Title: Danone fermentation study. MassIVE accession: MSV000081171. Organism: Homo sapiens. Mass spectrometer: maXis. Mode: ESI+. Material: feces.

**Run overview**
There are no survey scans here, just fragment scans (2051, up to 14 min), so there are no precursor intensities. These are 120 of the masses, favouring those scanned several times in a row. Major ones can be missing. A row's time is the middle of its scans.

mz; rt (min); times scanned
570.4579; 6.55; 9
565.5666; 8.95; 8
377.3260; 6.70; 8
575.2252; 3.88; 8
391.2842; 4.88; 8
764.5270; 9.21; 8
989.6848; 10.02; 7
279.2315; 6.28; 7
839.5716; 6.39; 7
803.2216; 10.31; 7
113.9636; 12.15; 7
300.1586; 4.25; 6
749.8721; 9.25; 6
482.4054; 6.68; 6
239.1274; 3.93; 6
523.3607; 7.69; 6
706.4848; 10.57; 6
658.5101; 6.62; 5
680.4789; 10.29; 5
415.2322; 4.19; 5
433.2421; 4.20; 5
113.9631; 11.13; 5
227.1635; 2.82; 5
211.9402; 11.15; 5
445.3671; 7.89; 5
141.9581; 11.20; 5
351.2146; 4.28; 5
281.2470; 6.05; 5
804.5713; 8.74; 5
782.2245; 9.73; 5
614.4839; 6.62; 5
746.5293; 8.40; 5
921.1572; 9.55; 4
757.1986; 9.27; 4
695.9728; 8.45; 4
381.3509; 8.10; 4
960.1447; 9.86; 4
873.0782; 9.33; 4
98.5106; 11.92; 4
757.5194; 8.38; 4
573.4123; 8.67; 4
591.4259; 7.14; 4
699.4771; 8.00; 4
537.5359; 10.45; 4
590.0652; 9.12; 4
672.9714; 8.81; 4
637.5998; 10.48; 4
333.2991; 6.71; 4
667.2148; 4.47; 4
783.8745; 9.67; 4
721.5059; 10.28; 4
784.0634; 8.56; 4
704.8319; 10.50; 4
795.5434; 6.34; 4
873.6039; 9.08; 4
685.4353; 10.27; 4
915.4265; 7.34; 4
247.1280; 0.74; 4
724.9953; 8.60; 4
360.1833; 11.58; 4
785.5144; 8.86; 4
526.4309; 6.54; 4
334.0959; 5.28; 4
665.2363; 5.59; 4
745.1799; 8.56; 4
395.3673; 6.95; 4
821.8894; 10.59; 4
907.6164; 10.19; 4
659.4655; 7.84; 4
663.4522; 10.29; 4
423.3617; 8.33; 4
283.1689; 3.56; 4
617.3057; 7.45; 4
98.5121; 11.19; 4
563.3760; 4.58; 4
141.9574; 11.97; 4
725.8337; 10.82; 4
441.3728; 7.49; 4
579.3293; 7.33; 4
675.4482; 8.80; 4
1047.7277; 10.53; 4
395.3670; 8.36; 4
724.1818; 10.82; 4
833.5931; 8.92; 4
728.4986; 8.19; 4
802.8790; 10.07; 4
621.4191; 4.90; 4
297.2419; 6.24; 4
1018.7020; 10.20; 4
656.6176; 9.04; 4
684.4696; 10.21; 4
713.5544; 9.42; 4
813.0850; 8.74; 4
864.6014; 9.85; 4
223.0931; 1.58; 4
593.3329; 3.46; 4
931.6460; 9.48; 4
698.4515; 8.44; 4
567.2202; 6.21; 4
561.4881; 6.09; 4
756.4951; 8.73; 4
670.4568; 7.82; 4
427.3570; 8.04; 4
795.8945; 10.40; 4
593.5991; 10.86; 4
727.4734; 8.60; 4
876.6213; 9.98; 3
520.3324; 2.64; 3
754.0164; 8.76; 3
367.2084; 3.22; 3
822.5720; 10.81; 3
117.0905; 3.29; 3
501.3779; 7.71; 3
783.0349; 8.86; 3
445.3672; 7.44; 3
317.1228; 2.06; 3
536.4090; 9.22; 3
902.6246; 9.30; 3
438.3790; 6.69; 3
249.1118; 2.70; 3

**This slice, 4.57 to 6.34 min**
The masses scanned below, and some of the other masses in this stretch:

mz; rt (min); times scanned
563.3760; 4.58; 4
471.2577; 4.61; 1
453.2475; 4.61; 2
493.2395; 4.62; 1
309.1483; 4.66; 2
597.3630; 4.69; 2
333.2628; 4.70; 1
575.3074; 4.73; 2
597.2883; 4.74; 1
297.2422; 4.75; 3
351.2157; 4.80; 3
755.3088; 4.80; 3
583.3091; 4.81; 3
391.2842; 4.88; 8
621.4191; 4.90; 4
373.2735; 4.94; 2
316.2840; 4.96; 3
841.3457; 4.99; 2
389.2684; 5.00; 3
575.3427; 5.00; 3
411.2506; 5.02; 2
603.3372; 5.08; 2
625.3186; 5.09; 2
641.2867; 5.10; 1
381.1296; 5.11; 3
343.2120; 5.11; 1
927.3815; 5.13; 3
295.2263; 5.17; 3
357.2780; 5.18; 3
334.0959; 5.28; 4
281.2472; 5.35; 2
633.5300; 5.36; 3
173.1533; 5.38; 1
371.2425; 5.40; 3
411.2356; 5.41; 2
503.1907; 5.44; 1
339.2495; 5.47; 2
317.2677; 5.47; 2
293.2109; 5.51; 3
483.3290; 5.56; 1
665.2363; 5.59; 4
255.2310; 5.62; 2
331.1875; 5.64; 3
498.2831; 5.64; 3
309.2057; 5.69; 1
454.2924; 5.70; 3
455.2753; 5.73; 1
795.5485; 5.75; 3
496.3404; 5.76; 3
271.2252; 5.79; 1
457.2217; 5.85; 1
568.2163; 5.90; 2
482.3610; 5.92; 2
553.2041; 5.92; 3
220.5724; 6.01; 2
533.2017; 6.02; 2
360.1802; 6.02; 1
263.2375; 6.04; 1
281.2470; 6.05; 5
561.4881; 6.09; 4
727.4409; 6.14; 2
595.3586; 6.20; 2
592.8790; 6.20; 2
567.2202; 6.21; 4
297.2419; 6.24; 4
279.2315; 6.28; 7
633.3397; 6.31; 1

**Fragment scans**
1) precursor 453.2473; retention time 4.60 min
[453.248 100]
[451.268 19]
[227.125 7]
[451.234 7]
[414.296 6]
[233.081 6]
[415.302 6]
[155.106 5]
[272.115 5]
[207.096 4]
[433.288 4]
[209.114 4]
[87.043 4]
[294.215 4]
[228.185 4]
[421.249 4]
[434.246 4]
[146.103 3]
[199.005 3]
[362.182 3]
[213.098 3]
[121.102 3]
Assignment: Ion formula probably C24H37O8+. Another ion of the same compound would help confirm this.

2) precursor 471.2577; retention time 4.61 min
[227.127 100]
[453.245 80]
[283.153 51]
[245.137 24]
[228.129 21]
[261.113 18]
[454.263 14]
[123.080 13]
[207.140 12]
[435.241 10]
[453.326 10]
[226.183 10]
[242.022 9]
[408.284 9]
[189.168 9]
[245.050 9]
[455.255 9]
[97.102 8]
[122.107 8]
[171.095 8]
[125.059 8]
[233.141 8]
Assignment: Ion formula probably C24H39O9+. This scan alone may not settle the call.
Peaks: 453.245 C24H37O8+; 283.153 C15H23O5+; 227.127 C12H19O4+; 125.059 C7H9O2+; 123.080 C8H11O+

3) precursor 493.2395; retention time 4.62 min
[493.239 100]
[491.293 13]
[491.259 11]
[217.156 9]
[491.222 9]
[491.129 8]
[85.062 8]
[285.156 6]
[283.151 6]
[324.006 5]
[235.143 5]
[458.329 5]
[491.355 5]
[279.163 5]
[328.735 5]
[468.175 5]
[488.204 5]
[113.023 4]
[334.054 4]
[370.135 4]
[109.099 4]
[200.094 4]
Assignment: Ion formula probably C24H38NaO9+. Another ion of the same compound would help confirm this.

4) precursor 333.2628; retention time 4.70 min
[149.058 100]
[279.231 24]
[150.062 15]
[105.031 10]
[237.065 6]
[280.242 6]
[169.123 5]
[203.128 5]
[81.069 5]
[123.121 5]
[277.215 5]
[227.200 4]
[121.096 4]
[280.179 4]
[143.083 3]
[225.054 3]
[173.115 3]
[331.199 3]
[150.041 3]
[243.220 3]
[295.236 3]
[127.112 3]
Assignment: Ion formula probably C18H37O5+. This scan alone may not settle the call.

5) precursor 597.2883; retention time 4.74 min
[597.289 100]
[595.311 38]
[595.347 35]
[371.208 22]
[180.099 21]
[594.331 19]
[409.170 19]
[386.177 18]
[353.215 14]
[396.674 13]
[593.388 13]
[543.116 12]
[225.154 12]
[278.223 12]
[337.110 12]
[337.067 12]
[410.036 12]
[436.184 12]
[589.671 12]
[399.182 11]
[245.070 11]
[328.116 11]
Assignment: Ion formula C28H46NaO12+; adduct and structure open. Another ion of the same compound would help confirm this.

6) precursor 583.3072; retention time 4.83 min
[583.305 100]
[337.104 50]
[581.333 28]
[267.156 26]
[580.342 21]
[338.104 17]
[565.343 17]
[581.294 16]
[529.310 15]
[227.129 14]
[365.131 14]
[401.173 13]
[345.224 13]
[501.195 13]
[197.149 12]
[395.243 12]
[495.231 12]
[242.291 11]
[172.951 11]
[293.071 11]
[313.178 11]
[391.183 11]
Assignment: Ion formula probably C28H48NaO11+. Another ion of the same compound would help confirm this. Much of the strong signal is not assigned to this ion.

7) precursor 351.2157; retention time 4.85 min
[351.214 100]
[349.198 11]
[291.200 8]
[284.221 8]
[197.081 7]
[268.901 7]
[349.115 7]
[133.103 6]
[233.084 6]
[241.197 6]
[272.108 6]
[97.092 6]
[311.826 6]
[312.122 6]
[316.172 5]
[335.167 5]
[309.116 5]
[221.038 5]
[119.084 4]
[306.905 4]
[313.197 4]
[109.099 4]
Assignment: Ion formula probably C20H31O5+. This scan alone may not settle the call.

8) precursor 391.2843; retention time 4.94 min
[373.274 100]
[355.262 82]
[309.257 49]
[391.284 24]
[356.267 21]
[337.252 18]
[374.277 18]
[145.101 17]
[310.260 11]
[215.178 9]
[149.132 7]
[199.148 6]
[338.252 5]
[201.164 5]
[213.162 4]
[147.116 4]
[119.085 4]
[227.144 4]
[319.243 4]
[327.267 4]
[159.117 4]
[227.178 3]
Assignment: Putatively 12-Ketolithocholic acid (C24H38O4, [M+H]+): CC(CCC(=O)O)C1CCC2C3CCC4CC(O)CCC4(C)C3CC(=O)C12C.
Peaks: 391.284 C24H39O4+ (precursor); 373.274 C24H37O3+; 355.262 C24H35O2+; 337.252 C24H33O+; 327.267 C23H35O+; 319.243 C24H31+; 309.257 C23H33+; 227.178 C17H23+; 215.178 C16H23+; 213.162 C16H21+; 201.164 C15H21+; 199.148 C15H19+; 149.132 C11H17+; 145.101 C11H13+

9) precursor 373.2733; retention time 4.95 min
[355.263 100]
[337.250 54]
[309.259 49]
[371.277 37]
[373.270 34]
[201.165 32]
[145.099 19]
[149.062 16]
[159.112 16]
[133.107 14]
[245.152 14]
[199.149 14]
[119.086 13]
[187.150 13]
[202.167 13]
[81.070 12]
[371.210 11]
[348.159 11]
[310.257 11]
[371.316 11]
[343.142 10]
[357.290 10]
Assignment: Comes out with scan 8, and the two masses fit one molecule, C24H38O4, as [M+H]+ there and [M+H-H2O]+ here. That would make the ion C24H37O3+.

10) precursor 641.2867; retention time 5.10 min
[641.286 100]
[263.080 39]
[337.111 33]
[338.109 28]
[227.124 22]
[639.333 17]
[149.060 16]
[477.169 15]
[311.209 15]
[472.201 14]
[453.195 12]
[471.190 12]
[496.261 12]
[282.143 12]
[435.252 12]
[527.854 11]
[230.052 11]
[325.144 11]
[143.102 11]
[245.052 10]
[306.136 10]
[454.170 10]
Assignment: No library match. Formula candidates: C37H41N2O8+ 0.11.

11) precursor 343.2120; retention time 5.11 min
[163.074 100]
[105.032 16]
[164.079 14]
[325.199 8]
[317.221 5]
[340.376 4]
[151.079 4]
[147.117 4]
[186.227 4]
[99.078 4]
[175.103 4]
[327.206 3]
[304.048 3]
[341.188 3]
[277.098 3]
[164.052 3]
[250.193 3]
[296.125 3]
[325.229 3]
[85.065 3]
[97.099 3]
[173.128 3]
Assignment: Ion formula probably C18H31O6+. This scan alone may not settle the call.
Structure candidates for C18H30O6 [M+H]+, most likely first: CCCC1(O)C(CC)C(=O)C(C(=O)OCC)C(C)C1C(=O)OCC 6%; COC1COC(=O)CCCC(C)C(OC)COC(=O)CC=CC1C 5%; other 89%
Peaks: 325.199 C18H29O5+; 163.074 C10H11O2+

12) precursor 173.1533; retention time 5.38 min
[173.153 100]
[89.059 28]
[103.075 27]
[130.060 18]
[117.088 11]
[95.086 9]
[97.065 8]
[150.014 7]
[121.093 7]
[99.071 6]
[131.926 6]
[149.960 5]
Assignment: Ion formula C10H21O2+; adduct and structure open. This scan alone may not settle the call.

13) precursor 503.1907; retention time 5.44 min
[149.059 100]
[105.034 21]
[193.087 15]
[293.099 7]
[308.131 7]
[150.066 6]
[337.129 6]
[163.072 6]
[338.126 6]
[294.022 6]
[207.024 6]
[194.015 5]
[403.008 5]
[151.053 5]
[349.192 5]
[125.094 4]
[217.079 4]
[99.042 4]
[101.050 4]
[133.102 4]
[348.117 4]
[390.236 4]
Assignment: Ion formula probably C26H31O10+. This scan alone may not settle the call.
Peaks: 337.129 C17H21O7+; 151.053 C12H7+; 149.059 C9H9O2+; 133.102 C10H13+; 105.034 C7H5O+

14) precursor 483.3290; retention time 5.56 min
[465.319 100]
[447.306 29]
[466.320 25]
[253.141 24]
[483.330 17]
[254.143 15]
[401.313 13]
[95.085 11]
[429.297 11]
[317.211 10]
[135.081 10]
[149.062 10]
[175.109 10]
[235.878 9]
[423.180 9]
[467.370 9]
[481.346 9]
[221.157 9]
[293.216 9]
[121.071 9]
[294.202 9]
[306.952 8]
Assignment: Ion formula probably C25H48NaO7+.
Peaks: 483.330 C25H48NaO7+ (precursor); 465.319 C25H46NaO6+; 253.141 C12H22NaO4+; 175.109 C10H16NaO+; 135.081 C9H11O+; 95.085 C7H11+

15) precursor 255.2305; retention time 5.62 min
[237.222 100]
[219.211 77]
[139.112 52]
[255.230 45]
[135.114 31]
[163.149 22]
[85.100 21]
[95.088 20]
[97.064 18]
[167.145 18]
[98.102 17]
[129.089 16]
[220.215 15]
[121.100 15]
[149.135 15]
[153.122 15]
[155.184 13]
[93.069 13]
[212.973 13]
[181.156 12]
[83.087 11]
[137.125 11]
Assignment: Ion formula probably C16H31O2+.

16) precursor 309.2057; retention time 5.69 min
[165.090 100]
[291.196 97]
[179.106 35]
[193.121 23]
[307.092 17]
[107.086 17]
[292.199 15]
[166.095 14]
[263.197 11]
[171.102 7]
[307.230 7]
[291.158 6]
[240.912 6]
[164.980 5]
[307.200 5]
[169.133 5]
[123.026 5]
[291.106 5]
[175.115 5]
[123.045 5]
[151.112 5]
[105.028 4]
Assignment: Tentatively the lipid FA 18:4;O2 (C18H28O4, [M+H]+). This scan alone may not settle the call.
Peaks: 291.196 C18H27O3+; 193.121 C12H17O2+; 179.106 C11H15O2+; 171.102 C9H15O3+; 165.090 C10H13O2+; 151.112 C10H15O+; 123.045 C7H7O2+

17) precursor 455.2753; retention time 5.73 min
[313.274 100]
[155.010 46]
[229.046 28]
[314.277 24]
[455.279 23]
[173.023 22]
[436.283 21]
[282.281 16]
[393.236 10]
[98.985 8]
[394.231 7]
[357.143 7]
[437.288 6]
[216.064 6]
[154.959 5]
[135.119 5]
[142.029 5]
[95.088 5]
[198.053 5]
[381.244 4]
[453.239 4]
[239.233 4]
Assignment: C21H44O8P+; most likely C21H43O8P as [M+H]+. No structure assigned.
Peaks: 455.279 C21H44O8P+ (precursor); 313.274 C19H37O3+; 229.046 C6H14O7P+; 155.010 C3H8O5P+; 98.985 H4O4P+

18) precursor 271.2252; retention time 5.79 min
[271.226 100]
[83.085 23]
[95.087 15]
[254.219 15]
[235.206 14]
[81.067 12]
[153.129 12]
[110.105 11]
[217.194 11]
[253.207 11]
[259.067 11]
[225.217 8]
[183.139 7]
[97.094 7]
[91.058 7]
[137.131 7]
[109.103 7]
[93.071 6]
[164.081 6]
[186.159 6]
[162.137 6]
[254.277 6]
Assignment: Ion formula probably C16H31O3+. This scan alone may not settle the call.

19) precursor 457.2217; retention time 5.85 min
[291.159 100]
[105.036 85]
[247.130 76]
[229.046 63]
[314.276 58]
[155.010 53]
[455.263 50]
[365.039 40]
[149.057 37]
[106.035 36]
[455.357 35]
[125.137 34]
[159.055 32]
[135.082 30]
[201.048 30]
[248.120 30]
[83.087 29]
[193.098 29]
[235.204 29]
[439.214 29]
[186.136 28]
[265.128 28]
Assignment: Ion formula probably C26H33O7+. This scan alone may not settle the call.

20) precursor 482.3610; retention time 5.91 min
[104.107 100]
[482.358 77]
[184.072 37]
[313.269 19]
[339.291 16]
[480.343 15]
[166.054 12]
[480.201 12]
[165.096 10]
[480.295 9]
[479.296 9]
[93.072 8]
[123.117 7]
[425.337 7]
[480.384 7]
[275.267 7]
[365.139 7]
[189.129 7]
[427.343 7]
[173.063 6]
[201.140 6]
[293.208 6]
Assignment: Tentatively the lipid LPC O-16:0 (C24H52NO6P, [M+H]+). This scan alone may not settle the call.
Peaks: 482.358 C24H53NO6P+ (precursor); 425.337 C22H50O5P+; 123.117 C9H15+; 104.107 C5H14NO+

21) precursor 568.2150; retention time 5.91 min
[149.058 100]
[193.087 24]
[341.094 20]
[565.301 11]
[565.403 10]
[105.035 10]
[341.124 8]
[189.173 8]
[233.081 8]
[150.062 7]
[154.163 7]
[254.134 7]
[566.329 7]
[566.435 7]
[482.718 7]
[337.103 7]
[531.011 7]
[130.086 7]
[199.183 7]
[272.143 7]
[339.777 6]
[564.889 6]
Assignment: Ion formula C30H34NO10+; adduct and structure open. This scan alone may not settle the call.

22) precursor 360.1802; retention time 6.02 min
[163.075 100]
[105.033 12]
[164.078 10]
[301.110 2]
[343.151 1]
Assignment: [M+NH4]+ of C20H22O5; best candidate, uncertain: Di(propylene glycol) dibenzoate, CC(COCC(C)OC(=O)c1ccccc1)OC(=O)c1ccccc1.
Structure candidates for C20H22O5 [M+NH4]+, most likely first: Di(propylene glycol) dibenzoate, CC(COCC(C)OC(=O)c1ccccc1)OC(=O)c1ccccc1 51%; 2-(2-benzoyloxypropoxy)propyl benzoate, CC(COC(=O)c1ccccc1)OCC(C)OC(=O)c1ccccc1 14%; 2-(1-benzoyloxypropan-2-yloxy)propyl benzoate, CC(COC(=O)c1ccccc1)OC(C)COC(=O)c1ccccc1 6%; 3-(3-benzoyloxypropoxy)propyl benzoate, O=C(OCCCOCCCOC(=O)c1ccccc1)c1ccccc1 4%; other 25%
Peaks: 163.075 C10H11O2+; 105.033 C7H5O+

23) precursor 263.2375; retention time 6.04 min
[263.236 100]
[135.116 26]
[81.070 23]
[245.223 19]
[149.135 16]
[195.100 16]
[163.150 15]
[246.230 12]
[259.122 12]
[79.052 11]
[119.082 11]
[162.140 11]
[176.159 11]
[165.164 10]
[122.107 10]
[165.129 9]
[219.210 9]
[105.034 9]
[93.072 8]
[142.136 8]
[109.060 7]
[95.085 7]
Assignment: Ion formula C18H31O+; adduct and structure open.

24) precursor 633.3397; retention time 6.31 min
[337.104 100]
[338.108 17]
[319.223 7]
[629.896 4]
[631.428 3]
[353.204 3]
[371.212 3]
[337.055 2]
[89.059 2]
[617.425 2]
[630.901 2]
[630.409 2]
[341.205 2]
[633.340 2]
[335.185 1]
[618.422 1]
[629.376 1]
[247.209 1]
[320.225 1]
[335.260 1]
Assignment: Ion formula probably C36H50NaO8+.
Peaks: 633.340 C36H50NaO8+ (precursor); 337.104 C18H18NaO5+; 319.223 C18H32NaO3+

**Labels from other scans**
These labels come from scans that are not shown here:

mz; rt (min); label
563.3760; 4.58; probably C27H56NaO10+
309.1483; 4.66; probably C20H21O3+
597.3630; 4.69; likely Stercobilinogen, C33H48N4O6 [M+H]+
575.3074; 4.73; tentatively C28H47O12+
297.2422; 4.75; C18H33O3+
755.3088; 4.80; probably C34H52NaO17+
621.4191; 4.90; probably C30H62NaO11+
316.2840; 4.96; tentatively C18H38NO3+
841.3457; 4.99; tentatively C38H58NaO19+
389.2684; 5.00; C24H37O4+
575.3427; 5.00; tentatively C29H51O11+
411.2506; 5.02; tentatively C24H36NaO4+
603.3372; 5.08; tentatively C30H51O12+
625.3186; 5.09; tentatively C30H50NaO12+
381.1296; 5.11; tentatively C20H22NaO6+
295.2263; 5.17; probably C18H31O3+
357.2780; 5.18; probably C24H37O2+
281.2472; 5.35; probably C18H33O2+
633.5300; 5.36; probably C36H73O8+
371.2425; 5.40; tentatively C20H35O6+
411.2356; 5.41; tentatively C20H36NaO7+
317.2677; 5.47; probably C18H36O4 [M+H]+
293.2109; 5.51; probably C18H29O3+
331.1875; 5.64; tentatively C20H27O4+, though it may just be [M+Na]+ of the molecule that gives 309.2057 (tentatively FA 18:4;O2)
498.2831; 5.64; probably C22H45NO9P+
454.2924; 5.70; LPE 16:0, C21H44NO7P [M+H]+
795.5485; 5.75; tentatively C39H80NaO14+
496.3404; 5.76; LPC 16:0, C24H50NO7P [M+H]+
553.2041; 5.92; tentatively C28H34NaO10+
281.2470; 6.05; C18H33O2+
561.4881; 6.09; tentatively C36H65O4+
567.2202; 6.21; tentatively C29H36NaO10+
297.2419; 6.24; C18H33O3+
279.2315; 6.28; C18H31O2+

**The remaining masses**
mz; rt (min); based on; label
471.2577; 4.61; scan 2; tentatively C24H39O9+
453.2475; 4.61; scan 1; tentatively C24H37O8+
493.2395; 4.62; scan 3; tentatively C24H38NaO9+
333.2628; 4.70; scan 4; tentatively C18H37O5+
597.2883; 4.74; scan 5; probably C28H46NaO12+
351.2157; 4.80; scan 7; tentatively C20H31O5+
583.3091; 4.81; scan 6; tentatively C28H48NaO11+ (the spectrum may be mixed)
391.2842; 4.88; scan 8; putatively 12-Ketolithocholic acid, C24H38O4 [M+H]+
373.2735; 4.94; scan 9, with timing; probably [M+H-H2O]+ of the molecule that gives 391.2842 (putatively 12-Ketolithocholic acid)
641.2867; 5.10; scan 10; unknown
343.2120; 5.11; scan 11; tentatively C18H31O6+
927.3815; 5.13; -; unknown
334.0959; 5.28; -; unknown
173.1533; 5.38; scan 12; probably C10H21O2+
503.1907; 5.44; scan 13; tentatively C26H31O10+
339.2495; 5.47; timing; probably [M+Na]+ of the molecule that gives 317.2677 (C18H36O4)
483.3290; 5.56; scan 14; tentatively C25H48NaO7+
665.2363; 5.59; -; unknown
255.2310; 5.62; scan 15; tentatively C16H31O2+
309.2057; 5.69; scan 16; tentatively FA 18:4;O2, C18H28O4 [M+H]+
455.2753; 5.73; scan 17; probably C21H43O8P [M+H]+
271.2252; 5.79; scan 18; tentatively C16H31O3+
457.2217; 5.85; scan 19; tentatively C26H33O7+
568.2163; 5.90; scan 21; probably C30H34NO10+
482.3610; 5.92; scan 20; tentatively LPC O-16:0, C24H52NO6P [M+H]+
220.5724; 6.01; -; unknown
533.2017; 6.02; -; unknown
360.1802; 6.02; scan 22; tentatively Di(propylene glycol) dibenzoate, C20H22O5 [M+NH4]+, usually a lab contaminant
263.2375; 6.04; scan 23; probably C18H31O+
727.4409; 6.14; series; probably an ethoxylated polymer, in a series with steps of C2H4O
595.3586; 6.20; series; probably an ethoxylated polymer, in a series with steps of C2H4O
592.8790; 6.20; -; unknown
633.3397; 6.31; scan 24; tentatively C36H50NaO8+

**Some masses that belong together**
- At 4.88 min, 2 masses probably come from one molecule, putatively 12-Ketolithocholic acid (C24H38O4): 391.2842 [M+H]+ and 373.2735 [M+H-H2O]+.
- At 5.47 min, 2 masses probably come from one molecule, C18H36O4: 317.2677 [M+H]+ and 339.2495 [M+Na]+.